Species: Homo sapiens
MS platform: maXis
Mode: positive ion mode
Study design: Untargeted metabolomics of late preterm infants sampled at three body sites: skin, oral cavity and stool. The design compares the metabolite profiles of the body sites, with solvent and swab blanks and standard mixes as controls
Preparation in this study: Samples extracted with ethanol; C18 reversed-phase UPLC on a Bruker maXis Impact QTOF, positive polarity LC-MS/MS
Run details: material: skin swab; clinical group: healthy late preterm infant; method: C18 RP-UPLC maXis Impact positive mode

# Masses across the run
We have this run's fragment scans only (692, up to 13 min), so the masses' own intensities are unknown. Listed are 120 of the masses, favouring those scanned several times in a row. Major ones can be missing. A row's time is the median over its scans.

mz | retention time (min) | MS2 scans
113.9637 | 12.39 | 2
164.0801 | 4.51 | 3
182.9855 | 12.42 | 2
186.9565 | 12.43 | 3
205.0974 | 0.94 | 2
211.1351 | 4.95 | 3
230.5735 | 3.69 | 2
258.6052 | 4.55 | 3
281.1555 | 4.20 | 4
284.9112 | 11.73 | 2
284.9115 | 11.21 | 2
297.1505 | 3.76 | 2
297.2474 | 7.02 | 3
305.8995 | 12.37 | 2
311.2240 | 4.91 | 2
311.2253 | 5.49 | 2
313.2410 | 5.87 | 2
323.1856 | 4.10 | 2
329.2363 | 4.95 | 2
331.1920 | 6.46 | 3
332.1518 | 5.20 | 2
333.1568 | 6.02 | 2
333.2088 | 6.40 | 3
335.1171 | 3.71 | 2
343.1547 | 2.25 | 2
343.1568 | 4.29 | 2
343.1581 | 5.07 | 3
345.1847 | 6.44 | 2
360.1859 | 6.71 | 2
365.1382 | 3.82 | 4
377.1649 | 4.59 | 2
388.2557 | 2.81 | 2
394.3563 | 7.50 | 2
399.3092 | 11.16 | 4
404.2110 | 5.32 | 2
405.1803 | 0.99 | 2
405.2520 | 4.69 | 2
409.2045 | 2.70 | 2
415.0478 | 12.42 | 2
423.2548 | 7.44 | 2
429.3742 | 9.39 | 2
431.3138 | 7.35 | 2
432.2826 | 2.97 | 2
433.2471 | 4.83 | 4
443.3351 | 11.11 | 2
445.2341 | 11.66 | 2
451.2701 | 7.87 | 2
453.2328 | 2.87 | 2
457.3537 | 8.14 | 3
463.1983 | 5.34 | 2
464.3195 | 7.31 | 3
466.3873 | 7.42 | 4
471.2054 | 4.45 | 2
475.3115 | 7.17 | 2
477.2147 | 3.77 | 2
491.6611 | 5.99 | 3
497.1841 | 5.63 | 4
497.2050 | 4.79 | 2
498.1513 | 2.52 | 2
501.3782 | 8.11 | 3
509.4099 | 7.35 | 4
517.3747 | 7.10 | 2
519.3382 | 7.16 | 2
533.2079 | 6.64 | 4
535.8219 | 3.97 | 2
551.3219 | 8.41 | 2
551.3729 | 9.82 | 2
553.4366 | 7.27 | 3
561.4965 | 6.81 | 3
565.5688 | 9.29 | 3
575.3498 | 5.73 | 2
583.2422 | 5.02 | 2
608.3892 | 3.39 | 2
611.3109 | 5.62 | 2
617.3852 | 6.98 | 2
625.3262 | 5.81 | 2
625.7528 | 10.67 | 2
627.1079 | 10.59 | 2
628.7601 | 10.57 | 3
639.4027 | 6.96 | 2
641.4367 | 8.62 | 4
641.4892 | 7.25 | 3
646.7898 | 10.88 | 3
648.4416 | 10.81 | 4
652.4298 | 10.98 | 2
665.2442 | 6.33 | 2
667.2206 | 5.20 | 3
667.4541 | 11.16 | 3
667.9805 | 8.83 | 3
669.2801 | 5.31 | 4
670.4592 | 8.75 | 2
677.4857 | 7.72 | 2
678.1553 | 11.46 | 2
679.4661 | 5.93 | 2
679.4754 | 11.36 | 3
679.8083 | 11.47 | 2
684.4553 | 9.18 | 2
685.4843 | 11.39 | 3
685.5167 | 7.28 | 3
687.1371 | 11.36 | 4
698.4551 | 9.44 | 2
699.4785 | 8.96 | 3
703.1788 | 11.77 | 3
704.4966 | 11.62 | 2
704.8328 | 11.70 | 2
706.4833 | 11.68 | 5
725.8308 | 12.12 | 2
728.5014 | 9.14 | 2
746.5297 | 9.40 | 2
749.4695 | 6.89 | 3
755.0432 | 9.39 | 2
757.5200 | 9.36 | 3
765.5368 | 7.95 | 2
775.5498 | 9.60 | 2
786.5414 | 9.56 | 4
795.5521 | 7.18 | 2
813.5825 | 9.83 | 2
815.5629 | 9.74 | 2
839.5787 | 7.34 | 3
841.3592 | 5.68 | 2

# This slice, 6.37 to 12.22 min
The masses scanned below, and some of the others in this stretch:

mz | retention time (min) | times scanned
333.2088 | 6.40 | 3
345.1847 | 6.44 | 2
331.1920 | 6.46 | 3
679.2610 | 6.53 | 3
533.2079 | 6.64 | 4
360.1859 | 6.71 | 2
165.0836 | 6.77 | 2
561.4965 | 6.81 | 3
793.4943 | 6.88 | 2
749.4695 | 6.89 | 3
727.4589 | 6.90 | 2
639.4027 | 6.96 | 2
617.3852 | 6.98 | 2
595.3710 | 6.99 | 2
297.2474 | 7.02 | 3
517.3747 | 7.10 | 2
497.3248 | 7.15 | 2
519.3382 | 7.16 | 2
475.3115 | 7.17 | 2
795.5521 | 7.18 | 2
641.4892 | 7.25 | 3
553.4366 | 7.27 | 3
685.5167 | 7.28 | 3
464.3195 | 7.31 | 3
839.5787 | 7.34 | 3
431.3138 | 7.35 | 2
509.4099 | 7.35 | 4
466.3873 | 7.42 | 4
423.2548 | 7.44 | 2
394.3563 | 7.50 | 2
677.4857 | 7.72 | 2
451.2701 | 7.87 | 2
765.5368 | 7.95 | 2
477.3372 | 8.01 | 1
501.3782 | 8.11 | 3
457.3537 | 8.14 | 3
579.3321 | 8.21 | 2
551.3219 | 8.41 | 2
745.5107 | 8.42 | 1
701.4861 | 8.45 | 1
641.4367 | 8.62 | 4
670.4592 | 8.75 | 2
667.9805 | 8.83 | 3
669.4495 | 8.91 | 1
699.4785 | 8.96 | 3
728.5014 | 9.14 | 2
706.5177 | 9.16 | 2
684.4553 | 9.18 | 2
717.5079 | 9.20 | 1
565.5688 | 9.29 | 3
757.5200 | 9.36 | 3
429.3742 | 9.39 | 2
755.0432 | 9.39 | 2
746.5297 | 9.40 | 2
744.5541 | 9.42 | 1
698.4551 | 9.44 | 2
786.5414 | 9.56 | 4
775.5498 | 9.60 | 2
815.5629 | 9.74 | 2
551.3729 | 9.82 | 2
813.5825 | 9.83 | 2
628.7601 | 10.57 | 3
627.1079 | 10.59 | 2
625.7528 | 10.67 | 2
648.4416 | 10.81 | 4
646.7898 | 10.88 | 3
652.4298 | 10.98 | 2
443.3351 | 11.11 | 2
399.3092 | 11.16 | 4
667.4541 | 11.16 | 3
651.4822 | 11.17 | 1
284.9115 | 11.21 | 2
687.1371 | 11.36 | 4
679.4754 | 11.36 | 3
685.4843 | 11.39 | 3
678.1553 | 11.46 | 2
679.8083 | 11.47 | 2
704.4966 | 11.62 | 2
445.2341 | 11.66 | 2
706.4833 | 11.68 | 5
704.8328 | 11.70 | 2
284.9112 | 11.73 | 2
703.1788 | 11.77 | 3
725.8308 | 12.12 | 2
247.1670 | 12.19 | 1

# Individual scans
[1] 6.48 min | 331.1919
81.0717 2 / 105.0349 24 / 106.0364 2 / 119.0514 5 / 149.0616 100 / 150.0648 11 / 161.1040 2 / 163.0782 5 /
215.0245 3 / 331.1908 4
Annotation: Tentatively 2-(2-heptoxyethoxy)ethyl benzoate, CCCCCCCOCCOCCOC(=O)c1ccccc1 (C18H28O4, [M+Na]+). Estimated probability 0.58.
Assigned peaks:
  105.0349: C7H5O+
  149.0616: C9H9O2+ loss of C9H19NaO2
  331.1908: C18H28NaO4+ (precursor)
Ranked candidates for C18H28O4 [M+Na]+:
  2-(2-heptoxyethoxy)ethyl benzoate, CCCCCCCOCCOCCOC(=O)c1ccccc1, p=0.58
  other, p=0.42

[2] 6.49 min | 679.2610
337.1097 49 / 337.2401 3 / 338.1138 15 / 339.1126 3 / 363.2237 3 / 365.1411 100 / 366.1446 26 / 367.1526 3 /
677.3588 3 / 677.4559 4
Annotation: Best ion formula, uncertain: C38H40NaO10+. Another ion of the same compound would help confirm this. Estimated probability 0.53.

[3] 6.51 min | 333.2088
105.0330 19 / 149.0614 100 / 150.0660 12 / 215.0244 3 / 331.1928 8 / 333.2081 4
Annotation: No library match. Tentative formulas, best first: C20H29O4+ 0.23.

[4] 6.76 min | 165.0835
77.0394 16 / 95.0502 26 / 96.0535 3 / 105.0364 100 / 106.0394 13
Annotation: Best ion formula, uncertain: C10H11O2+. What was isolated is the M+2 isotope of that ion.

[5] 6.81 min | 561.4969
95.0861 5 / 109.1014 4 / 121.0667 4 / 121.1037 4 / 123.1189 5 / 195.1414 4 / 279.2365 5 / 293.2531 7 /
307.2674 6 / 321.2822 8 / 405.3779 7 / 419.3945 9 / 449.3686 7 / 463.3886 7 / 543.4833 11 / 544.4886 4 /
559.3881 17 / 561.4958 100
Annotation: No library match. No confident formula. Mass differences fit H2O to 543.4833. Small ions: 123.1189 C9H15+.

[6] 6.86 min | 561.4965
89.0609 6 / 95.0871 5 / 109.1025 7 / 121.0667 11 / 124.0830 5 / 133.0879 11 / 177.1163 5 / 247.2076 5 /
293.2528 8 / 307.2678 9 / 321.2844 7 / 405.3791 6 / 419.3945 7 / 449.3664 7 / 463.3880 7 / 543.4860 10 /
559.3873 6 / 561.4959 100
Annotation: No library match. No confident formula. Mass differences fit H2O to 543.4860. Small ions: 109.1025 C8H13+, 95.0871 C7H11+, 89.0609 C4H9O2+.

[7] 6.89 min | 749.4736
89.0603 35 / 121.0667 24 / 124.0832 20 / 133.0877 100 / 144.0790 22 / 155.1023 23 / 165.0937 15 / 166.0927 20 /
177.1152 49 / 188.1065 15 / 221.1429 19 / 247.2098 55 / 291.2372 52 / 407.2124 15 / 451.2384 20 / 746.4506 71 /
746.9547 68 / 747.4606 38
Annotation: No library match. No confident formula. Small ions: 89.0603 C4H9O2+.

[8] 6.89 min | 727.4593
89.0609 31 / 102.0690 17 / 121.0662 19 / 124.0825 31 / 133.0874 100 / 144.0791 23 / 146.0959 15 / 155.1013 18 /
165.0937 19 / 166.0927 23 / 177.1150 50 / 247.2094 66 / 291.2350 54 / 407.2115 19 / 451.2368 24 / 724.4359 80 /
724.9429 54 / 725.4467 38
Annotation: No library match. No confident formula. Small ions: 89.0609 C4H9O2+.

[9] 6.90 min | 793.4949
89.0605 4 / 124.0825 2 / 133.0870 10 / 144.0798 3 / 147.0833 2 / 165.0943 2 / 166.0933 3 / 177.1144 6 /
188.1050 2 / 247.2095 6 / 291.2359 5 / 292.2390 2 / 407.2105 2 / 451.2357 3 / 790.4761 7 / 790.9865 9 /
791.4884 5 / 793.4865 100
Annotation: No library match. No confident formula. Small ions: 89.0605 C4H9O2+.

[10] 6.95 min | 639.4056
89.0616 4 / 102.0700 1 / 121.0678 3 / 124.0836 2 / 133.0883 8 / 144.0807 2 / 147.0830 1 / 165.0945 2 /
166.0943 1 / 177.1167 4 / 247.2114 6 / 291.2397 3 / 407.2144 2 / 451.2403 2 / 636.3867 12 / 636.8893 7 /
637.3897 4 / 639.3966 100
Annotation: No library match. No confident formula. Small ions: 89.0616 C4H9O2+.

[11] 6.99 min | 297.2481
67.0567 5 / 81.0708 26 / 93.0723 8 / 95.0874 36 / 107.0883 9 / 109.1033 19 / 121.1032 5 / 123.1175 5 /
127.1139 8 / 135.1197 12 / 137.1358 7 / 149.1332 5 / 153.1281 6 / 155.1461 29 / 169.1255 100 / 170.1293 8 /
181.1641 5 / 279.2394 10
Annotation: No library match. No confident formula. Small ions: 127.1139 C8H15O+, 95.0874 C7H11+, 81.0708 C6H9+.

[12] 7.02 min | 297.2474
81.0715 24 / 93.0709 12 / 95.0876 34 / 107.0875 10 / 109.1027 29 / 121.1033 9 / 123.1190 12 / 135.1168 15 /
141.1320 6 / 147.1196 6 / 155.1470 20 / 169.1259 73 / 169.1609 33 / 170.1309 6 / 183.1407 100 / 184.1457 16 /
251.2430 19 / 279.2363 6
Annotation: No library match. No confident formula. Mass differences fit CH2O2 to 251.2430. Small ions: 169.1609 C11H21O+, 123.1190 C9H15+, 121.1033 C9H13+, 109.1027 C8H13+, 107.0875 C8H11+, 93.0709 C7H9+, 81.0715 C6H9+.

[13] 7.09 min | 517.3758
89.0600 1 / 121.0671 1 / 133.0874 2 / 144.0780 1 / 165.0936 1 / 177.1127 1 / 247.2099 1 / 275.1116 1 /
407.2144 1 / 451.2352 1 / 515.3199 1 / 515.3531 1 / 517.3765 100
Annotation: Best ion formula, uncertain: C26H54NaO8+. Another ion of the same compound would help confirm this.

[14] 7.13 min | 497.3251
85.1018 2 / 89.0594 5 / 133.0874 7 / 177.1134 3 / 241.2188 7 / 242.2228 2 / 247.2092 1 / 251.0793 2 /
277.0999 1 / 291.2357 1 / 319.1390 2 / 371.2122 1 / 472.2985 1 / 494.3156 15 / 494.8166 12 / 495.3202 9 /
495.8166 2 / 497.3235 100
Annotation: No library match. No confident formula. Small ions: 89.0594 C4H9O2+, 85.1018 C6H13+.

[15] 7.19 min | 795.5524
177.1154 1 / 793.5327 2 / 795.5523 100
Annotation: Best ion formula, uncertain: C39H80NaO14+. Another ion of the same compound would help confirm this.

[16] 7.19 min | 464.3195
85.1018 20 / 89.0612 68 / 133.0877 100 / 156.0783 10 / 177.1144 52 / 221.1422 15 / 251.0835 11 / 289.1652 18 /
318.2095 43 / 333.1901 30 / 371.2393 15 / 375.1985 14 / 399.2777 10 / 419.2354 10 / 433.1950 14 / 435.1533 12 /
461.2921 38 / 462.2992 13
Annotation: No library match. No confident formula. Small ions: 89.0612 C4H9O2+, 85.1018 C6H13+.

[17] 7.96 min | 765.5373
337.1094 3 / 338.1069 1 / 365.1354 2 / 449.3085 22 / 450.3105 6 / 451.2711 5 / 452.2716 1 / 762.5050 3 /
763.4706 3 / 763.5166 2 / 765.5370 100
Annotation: Best ion formula, uncertain: C42H79NaO8P+. Another ion of the same compound would help confirm this.

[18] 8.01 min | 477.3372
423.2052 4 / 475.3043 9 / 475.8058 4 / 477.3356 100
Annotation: Best ion formula, uncertain: C30H46NaO3+. Another ion of the same compound would help confirm this.

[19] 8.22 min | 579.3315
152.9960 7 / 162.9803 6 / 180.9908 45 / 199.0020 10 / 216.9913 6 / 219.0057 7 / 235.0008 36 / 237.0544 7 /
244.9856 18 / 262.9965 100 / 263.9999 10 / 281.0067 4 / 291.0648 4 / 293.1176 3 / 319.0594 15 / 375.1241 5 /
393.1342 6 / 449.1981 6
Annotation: Likely formula C28H51O10P ([M+H]+, ion C28H52O10P+). A better scan would help confirm this. Estimated probability 0.78.
Assigned peaks:
  152.9960: C3H6O5P+
  162.9803: C4H4O5P+
  180.9908: C4H6O6P+
  216.9913: C7H6O6P+
  244.9856: C8H6O7P+
  393.1342: C16H26O9P+ loss of C12H26O
  449.1981: C20H34O9P+ loss of C8H18O
Ranked candidates for C28H51O10P [M+H]+:
  CCCCOC(=O)CC(C(=O)OCCCC)P(=O)(OCCCC)C(CC(=O)OCCCC)C(=O)OCCCC (in silico), p=0.13
  other, p=0.87

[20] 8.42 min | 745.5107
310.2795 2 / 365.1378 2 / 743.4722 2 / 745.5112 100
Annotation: Composition C38H74NaO12+; not identified further. Another ion of the same compound would help confirm this.

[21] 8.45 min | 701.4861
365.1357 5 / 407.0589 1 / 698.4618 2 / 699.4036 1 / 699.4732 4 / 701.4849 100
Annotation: Best ion formula, uncertain: C36H70NaO11+. A better scan would help confirm this.

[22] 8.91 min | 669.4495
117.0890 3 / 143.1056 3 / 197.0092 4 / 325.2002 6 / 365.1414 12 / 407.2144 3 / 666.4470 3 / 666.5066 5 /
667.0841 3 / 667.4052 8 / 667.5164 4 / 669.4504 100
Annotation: Composition C35H67NaO8P+; not identified further. Another ion of the same compound would help confirm this.

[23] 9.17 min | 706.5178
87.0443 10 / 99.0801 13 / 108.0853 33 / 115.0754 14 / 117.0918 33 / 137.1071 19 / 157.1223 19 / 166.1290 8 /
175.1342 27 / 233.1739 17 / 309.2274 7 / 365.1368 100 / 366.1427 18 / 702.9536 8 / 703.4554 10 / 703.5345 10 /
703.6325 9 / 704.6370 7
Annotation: Best ion formula, uncertain: C41H73NO6P+. Another ion of the same compound would help confirm this.

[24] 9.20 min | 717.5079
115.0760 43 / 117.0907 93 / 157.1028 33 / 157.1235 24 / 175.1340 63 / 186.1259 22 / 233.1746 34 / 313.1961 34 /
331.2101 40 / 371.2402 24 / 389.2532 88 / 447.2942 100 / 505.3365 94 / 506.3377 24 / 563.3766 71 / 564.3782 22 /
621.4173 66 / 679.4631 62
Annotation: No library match. Tentative formulas, best first: C39H74O9P+ 0.34.

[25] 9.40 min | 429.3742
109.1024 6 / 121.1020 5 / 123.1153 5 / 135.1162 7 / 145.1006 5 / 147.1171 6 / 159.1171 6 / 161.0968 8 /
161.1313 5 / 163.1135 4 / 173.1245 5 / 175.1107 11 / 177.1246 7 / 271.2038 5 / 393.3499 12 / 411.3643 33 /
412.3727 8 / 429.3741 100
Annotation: Likely formula C29H48O2 ([M+H]+, ion C29H49O2+). Estimated probability 0.77.
Assigned peaks:
  109.1024: C8H13+
  121.1020: C9H13+
  123.1153: C9H15+
  135.1162: C10H15+
  145.1006: C11H13+
  147.1171: C11H15+
  159.1171: C12H15+
  161.0968: C11H13O+
  161.1313: C12H17+
  163.1135: C11H15O+
  175.1107: C12H15O+
  271.2038: C19H27O+ loss of C10H22O
  393.3499: C29H45+ loss of 2 H2O
  411.3643: C29H47O+ loss of H2O
  429.3741: C29H49O2+ (precursor)
Ranked candidates for C29H48O2 [M+H]+:
  CCC(CCC(C)C1CCC2C3C(=O)C=C4CC(O)CCC4(C)C3CCC12C)C(C)C, p=0.12
  CCC(CCC(C)C1CCC2C3C(C=O)=C4CC(O)CCC4(C)C3CCC12C)C(C)C, p=0.08
  Stigmastane-3,6-dione, CCC(CCC(C)C1CCC2C3CC(=O)C4CC(=O)CCC4(C)C3CCC12C)C(C)C, p=0.04
  other, p=0.76

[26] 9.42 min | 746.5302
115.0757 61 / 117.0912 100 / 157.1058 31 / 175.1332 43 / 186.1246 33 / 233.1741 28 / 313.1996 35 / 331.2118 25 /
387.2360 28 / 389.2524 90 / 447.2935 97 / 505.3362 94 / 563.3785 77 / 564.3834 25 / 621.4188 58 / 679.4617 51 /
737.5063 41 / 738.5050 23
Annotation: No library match. Tentative formulas, best first: C40H77NO9P+ 0.26.

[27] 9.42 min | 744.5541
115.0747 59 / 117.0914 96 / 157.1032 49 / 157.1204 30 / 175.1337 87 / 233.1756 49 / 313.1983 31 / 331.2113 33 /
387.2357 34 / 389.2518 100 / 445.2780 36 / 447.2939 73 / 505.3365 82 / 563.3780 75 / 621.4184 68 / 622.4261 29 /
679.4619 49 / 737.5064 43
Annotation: Best ion formula, uncertain: C41H79NO8P+. A better scan would help confirm this.

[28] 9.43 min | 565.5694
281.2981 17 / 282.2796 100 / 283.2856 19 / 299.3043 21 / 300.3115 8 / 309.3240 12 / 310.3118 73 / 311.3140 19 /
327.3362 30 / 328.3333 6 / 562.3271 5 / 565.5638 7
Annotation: Likely N-[2-(hexadecanoylamino)ethyl]octadecanamide, CCCCCCCCCCCCCCCCCC(=O)NCCNC(=O)CCCCCCCCCCCCCCC or a close isomer (C36H72N2O2, [M+H]+). Estimated probability 0.73. Class: Fatty Acyls.
Assigned peaks:
  281.2981: C18H37N2+
  282.2796: C18H36NO+
  299.3043: C18H39N2O+
  309.3240: C20H41N2+
  310.3118: C20H40NO+
  327.3362: C20H43N2O+
  565.5638: C36H73N2O2+ (precursor)

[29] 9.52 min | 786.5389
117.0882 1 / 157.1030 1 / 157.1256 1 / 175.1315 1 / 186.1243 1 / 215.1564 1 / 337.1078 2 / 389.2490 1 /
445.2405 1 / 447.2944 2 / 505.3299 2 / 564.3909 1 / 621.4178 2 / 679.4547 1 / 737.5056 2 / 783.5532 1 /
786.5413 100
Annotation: Best ion formula, uncertain: C44H78NNaO7P+. Another ion of the same compound would help confirm this.

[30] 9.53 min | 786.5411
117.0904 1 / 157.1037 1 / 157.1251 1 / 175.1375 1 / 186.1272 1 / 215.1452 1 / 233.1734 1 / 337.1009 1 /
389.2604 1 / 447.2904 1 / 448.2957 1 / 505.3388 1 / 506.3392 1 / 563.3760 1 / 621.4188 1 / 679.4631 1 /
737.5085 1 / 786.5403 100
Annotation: Likely the lipid PC O-36:6 (C44H78NO7P, [M+Na]+). Another ion of the same compound would help confirm this. Estimated probability 0.70.
Assigned peaks:
  117.0904: C6H13O2+
  215.1452: C15H19O+
  233.1734: C12H25O4+
  786.5403: C44H78NNaO7P+ (precursor)

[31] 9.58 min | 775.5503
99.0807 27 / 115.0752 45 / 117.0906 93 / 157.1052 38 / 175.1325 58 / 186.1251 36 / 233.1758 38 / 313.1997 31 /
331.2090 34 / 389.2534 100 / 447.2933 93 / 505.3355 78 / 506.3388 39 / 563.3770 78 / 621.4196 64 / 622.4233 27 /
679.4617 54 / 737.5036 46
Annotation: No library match. No confident formula.

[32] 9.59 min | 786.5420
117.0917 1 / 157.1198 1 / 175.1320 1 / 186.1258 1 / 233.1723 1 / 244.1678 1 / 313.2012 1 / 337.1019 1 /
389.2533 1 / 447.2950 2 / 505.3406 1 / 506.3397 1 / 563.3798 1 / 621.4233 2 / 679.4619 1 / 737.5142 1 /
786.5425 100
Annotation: Best ion formula, uncertain: C44H78NNaO7P+. Another ion of the same compound would help confirm this.

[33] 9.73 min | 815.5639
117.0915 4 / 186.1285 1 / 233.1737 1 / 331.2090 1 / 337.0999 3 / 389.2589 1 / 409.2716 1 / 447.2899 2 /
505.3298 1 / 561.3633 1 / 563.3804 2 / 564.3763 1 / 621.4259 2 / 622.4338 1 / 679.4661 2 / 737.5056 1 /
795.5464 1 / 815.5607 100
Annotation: Best ion formula, uncertain: C46H81NaO8P+. Another ion of the same compound would help confirm this. Estimated probability 0.54.
Assigned peaks:
  117.0915: C6H13O2+
  233.1737: C12H25O4+
  561.3633: C31H55NaO5P+
  563.3804: C31H57NaO5P+
  737.5056: C40H75NaO8P+ loss of C6H6
  815.5607: C46H81NaO8P+ (precursor)

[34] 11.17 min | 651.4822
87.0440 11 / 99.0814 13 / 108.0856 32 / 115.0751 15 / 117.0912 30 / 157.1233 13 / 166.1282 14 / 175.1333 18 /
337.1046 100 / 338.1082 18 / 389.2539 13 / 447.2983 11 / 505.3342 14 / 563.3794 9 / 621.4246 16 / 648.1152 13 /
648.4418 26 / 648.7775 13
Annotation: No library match. No confident formula. Small ions: 87.0440 C4H7O2+.

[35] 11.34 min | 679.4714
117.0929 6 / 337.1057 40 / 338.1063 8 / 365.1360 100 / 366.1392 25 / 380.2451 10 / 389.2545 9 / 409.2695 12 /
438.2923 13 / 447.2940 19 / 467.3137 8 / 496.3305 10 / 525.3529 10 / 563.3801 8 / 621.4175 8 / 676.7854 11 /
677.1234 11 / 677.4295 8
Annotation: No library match. No confident formula. Small ions: 117.0929 C6H13O2+.

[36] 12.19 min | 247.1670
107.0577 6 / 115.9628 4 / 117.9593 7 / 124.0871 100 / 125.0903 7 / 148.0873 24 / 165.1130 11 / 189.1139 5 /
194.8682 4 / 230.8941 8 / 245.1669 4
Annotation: Best ion formula, uncertain: C12H19N6+. Estimated probability 0.74.
Assigned peaks:
  124.0871: C6H10N3+ loss of C6H9N3
  148.0873: C8H10N3+ loss of C4H9N3
  165.1130: C8H13N4+ loss of C4H6N2
  189.1139: C10H13N4+ loss of C2H6N2

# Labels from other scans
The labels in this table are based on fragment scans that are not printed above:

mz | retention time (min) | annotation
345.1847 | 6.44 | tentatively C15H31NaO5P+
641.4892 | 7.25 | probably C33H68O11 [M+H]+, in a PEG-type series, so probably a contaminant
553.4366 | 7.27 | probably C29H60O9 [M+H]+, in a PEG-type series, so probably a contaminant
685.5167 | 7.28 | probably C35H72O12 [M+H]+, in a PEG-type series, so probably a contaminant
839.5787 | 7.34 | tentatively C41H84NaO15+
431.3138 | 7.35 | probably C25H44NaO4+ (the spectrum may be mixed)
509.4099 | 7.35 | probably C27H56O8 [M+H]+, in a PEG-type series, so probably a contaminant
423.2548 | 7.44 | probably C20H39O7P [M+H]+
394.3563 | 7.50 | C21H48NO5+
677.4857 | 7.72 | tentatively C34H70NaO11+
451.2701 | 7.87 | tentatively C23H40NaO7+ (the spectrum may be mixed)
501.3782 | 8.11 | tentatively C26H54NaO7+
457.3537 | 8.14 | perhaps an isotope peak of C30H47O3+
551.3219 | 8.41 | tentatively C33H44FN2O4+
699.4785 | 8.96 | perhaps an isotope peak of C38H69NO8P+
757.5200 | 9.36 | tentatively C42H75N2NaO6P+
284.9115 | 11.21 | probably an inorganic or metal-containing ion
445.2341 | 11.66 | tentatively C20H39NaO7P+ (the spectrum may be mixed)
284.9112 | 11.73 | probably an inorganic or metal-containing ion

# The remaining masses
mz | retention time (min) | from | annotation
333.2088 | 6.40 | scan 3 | unlabelled
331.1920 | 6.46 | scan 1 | tentatively 2-(2-heptoxyethoxy)ethyl benzoate, C18H28O4 [M+Na]+, usually a lab contaminant
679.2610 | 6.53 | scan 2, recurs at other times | tentatively C38H40NaO10+ (perhaps background, or a peak's tail)
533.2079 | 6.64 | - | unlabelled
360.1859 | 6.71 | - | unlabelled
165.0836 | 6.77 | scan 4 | perhaps an isotope peak of C10H11O2+
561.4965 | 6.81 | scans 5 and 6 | unlabelled
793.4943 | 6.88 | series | likely an ethoxylated polymer, in a series with steps of C2H4O
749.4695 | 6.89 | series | likely an ethoxylated polymer, in a series with steps of C2H4O
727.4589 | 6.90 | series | likely an ethoxylated polymer, in a series with steps of C2H4O
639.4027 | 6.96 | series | likely an ethoxylated polymer, in a series with steps of C2H4O
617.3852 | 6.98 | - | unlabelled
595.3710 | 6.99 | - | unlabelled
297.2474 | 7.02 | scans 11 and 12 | unlabelled
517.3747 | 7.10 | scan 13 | tentatively C26H54NaO8+
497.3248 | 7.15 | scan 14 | unlabelled
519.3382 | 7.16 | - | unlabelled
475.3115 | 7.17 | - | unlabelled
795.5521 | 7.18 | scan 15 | tentatively C39H80NaO14+
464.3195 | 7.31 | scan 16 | unlabelled
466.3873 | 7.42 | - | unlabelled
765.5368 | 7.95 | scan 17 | tentatively C42H79NaO8P+
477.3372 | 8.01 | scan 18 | tentatively C30H46NaO3+
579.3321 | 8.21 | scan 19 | probably C28H51O10P [M+H]+
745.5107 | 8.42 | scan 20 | probably C38H74NaO12+
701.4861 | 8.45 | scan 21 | tentatively C36H70NaO11+
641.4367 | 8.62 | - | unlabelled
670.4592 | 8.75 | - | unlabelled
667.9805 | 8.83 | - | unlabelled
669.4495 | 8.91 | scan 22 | probably C35H67NaO8P+
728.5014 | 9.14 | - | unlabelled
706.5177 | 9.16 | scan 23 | tentatively C41H73NO6P+
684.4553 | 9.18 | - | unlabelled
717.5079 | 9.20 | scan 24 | unlabelled
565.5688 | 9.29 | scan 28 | likely N-[2-(hexadecanoylamino)ethyl]octadecanamide or an isomer, C36H72N2O2 [M+H]+, usually a lab contaminant
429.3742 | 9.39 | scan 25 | probably C29H48O2 [M+H]+
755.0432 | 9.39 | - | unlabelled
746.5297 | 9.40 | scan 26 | unlabelled
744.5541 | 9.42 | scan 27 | tentatively C41H79NO8P+
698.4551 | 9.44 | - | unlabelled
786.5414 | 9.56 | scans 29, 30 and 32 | likely PC O-36:6, C44H78NO7P [M+Na]+
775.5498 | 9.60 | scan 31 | unlabelled
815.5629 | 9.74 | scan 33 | tentatively C46H81NaO8P+
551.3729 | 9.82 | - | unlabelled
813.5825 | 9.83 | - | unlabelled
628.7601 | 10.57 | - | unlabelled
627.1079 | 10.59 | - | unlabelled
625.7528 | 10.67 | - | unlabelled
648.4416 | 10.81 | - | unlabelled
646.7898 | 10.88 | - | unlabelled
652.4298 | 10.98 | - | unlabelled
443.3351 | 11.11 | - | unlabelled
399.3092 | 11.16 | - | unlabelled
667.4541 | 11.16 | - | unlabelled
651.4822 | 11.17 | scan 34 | unlabelled
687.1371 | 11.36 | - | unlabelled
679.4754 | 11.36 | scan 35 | unlabelled
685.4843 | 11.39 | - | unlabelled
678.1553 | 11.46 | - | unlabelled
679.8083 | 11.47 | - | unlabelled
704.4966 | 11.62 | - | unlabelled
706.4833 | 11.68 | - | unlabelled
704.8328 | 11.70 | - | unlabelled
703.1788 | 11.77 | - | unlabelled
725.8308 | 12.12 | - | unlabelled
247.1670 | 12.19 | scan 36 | tentatively C12H19N6+